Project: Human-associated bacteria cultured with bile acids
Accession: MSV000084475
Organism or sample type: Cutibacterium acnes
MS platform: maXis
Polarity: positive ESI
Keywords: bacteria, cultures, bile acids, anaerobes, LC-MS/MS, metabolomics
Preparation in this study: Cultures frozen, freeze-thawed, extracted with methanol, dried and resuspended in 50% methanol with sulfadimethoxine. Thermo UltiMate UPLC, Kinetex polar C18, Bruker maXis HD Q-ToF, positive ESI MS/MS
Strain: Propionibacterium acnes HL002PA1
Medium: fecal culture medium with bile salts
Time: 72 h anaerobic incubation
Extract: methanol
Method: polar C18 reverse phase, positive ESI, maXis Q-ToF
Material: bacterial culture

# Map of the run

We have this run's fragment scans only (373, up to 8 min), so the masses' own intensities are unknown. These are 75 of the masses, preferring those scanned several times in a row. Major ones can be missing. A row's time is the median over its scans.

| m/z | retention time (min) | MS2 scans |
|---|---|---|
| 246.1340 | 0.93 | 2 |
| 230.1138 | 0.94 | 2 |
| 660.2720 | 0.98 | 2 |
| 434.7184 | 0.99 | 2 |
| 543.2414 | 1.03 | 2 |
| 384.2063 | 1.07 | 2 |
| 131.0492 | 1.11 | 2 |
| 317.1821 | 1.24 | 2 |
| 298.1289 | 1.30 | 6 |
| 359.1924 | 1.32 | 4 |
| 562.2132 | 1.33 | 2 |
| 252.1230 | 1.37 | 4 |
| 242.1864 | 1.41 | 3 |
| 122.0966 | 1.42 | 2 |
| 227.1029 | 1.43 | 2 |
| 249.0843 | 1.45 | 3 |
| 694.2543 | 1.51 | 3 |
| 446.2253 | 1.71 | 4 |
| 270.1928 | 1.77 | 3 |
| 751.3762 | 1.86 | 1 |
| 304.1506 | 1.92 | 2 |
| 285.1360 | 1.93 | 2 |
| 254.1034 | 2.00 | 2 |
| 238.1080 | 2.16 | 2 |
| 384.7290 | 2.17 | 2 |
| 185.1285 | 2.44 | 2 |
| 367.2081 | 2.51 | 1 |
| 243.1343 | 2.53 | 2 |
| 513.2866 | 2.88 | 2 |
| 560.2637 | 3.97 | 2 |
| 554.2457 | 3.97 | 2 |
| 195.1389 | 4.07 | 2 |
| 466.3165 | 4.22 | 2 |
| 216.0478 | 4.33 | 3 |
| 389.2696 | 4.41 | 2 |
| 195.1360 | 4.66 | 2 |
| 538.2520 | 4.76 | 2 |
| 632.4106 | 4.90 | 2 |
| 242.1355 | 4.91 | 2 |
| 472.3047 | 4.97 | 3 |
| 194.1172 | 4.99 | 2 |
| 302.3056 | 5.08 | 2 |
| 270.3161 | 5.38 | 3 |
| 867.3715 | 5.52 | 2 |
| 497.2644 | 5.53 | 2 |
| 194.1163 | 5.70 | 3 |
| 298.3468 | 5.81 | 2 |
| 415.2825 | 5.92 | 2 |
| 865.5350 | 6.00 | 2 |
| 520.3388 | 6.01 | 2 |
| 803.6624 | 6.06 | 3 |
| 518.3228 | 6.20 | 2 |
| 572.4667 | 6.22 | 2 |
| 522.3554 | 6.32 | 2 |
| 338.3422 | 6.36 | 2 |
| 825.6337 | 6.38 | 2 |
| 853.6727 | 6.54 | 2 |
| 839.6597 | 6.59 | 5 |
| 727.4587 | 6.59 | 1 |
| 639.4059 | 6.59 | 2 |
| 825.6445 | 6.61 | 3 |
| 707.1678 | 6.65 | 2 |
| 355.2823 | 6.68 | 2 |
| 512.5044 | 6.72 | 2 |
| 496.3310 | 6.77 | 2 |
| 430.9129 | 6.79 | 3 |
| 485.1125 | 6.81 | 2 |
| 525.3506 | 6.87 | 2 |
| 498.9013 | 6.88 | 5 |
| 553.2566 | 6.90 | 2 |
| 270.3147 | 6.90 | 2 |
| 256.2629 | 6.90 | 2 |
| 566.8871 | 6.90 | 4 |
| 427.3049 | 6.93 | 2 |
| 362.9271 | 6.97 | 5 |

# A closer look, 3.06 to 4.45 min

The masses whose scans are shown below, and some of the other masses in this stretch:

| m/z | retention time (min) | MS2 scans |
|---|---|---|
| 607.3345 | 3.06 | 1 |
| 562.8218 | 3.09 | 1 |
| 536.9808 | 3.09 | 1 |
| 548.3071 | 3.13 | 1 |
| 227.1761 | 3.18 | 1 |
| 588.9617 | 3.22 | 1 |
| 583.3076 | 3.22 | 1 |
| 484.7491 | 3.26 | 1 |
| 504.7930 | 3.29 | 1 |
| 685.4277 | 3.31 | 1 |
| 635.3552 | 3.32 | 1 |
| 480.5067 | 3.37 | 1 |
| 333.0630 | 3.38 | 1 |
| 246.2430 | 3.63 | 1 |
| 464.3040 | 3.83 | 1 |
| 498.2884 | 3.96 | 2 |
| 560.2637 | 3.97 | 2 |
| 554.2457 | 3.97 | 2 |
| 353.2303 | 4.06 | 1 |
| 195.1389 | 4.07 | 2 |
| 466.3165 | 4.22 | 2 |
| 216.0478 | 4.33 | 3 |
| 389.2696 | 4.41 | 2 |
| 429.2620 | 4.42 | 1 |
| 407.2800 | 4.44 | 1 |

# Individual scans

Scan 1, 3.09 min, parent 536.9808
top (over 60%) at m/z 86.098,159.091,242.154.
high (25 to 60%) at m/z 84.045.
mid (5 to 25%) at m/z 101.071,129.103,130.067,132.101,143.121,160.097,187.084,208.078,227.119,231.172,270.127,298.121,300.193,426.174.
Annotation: Small ions: 159.091 C10H11N2+, 129.103 C6H13N2O+, 101.071 C4H9N2O+, 84.045 C4H6NO+. Often a marker: 159.091 (tryptophan immonium), 84.045 (glutamate or glutamine fragment); isomers are possible.

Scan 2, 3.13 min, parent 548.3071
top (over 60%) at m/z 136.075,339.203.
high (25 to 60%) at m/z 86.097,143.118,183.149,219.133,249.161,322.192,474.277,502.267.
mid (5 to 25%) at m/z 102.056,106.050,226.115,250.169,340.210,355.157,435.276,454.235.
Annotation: Losses from the precursor: C2H6O to 502.267. Small ions: 106.050 C3H8NO3+, 102.056 C4H8NO2+, 86.097 C5H12N+. Often a marker: 86.097 (leucine or isoleucine immonium); isomers are possible.

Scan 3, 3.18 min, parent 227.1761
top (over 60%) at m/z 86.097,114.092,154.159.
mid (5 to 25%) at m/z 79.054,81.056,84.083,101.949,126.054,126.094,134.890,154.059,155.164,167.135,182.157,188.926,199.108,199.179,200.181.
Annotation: Ion formula C12H23N2O2+; adduct and structure open. Class: Carboxylic acids and derivatives. A better scan would help confirm this.
Peak formulas, by exact mass:
79.054: C6H7+ (loss of C6H16N2O2)
86.097: C5H12N+ (loss of C7H11NO2)
114.092: C6H12NO+ (loss of C6H11NO)
126.054: C6H8NO2+ (loss of C6H15N)
154.159: C10H20N+ (loss of C2H3NO2)

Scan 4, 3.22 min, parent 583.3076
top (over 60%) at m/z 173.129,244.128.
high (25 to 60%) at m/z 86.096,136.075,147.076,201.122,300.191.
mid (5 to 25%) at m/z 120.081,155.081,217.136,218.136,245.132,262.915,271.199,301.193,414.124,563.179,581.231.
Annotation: Small ions: 147.076 C5H11N2O3+, 120.081 C8H10N+, 86.096 C5H12N+. Often a marker: 120.081 (phenylalanine immonium), 86.096 (leucine or isoleucine immonium); isomers are possible.

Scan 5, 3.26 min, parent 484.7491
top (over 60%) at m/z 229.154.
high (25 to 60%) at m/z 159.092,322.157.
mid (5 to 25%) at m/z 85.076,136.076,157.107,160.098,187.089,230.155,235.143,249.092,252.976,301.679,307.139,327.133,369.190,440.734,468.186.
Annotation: Small ions: 159.092 C10H11N2+, 136.076 C8H10NO+, 85.076 C4H9N2+. Often a marker: 159.092 (tryptophan immonium); isomers are possible.

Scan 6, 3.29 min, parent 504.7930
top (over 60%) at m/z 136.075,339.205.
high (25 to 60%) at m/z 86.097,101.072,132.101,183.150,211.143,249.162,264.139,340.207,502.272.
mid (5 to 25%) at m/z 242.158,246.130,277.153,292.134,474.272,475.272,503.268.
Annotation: Small ions: 86.097 C5H12N+. Often a marker: 86.097 (leucine or isoleucine immonium); isomers are possible.

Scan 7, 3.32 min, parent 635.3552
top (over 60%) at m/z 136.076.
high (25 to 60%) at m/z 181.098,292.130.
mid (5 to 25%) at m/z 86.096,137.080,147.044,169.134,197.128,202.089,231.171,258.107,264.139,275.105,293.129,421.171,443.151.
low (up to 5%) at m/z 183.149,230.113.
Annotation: Small ions: 169.134 C9H17N2O+, 136.076 C8H10NO+, 86.096 C5H12N+. Often a marker: 136.076 (tyrosine immonium), 86.096 (leucine or isoleucine immonium); isomers are possible.

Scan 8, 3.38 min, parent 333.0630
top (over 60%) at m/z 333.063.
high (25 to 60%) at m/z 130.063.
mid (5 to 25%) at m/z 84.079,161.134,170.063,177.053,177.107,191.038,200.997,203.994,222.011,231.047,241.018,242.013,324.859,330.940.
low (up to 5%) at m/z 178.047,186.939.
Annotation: Tentatively Sulfadimethoxine, COc1cc(NS(=O)(=O)c2ccc(N)cc2)nc(OC)n1 (C12H14N4O4S, [M+Na]+). Class: Benzene and substituted derivatives. Another ion of the same compound would help confirm this.
Peak formulas, by exact mass:
130.063: C7H9NNa+
170.063: C8H12NOS+ (loss of C4H2N3NaO3)
177.053: C8H10NaO3+ (loss of C4H4N4OS)
178.047: C7H9NNaO3+ (loss of C5H5N3OS)
203.994: C4H4N4O4S+•
231.047: C11H9N3OS+•
333.063: precursor

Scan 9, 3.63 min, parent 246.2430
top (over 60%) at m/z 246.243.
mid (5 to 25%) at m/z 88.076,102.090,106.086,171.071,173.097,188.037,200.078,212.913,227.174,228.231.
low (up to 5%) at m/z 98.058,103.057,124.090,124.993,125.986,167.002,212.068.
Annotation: Ion formula C14H32NO2+; adduct and structure open.

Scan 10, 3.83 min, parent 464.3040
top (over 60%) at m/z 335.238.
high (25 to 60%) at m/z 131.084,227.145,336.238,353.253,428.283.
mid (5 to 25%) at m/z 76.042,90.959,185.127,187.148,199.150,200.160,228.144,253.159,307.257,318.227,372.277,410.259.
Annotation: Ion formula C26H42NO6+; adduct and structure open. A better scan would help confirm this.

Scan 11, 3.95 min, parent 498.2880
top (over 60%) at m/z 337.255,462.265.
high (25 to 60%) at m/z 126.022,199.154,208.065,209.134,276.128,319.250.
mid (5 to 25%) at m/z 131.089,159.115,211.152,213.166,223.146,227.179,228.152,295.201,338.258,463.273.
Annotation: C26H44NO6S+; most likely C26H43NO6S as [M+H]+. No structure assigned. Class: Steroids and steroid derivatives.
Peak formulas, by exact mass:
126.022: C2H8NO3S+
131.089: C7H15S+
208.065: C7H14NO4S+
211.152: C13H23S+
213.166: C13H25S+
227.179: C17H23+
228.152: C16H20O+•
319.250: C20H33NO2+•
337.255: C21H37OS+ (loss of C5H7NO5)
462.265: C26H40NO4S+ (loss of 2 H2O)
463.273: C26H41NO4S+•

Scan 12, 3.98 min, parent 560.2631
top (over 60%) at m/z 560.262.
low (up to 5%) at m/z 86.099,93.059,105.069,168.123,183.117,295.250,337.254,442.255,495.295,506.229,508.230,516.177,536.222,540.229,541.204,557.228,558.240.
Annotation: Losses from the precursor: 3 H2O to 506.229. Small ions: 105.069 C8H9+.

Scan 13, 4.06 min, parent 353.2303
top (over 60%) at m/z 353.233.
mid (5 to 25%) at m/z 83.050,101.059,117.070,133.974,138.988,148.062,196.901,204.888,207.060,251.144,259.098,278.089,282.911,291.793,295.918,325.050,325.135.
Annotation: Small ions: 117.070 C9H9+, 83.050 C5H7O+.

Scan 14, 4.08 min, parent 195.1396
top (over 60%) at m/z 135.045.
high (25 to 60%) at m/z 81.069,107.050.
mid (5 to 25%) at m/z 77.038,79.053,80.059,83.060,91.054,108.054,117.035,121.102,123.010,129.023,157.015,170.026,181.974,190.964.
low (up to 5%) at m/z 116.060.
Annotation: Small ions: 121.102 C9H13+, 107.050 C7H7O+.

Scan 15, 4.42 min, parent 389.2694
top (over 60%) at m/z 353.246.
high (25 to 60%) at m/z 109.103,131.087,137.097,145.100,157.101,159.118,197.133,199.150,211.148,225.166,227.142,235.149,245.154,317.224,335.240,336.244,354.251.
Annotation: Ion formula C24H37O4+; adduct and structure open.

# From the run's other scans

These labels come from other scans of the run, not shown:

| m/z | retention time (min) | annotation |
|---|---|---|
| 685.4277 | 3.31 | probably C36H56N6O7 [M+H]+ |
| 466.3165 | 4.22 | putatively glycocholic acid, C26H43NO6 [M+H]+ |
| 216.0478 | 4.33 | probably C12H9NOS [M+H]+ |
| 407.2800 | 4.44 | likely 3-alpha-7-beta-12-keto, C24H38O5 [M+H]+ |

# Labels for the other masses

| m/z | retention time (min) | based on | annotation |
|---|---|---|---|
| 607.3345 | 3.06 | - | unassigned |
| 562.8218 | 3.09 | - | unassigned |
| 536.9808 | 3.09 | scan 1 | unassigned |
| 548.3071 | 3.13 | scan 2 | unassigned |
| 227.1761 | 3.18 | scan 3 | probably C12H23N2O2+ |
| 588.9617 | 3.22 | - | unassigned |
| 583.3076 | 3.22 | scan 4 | unassigned |
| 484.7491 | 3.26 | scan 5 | unassigned |
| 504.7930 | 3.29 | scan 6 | unassigned |
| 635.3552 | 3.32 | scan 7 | unassigned |
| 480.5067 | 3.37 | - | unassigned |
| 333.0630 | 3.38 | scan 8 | tentatively Sulfadimethoxine, C12H14N4O4S [M+Na]+, often an added standard |
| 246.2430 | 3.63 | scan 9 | probably C14H32NO2+ |
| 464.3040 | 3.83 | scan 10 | probably C26H42NO6+ |
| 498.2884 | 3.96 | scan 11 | probably C26H43NO6S [M+H]+ |
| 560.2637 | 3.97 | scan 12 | unassigned |
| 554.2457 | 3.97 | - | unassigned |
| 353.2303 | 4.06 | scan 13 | unassigned |
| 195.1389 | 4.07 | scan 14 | unassigned |
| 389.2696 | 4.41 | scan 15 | probably C24H37O4+ |
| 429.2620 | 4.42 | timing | probably [M+Na]+ of the molecule that gives 407.2800 (likely 3-alpha-7-beta-12-keto) |

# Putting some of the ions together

- At 4.44 min, 2 masses probably come from one molecule, likely 3-alpha-7-beta-12-keto (C24H38O5): 407.2800 [M+H]+ and 429.2620 [M+Na]+.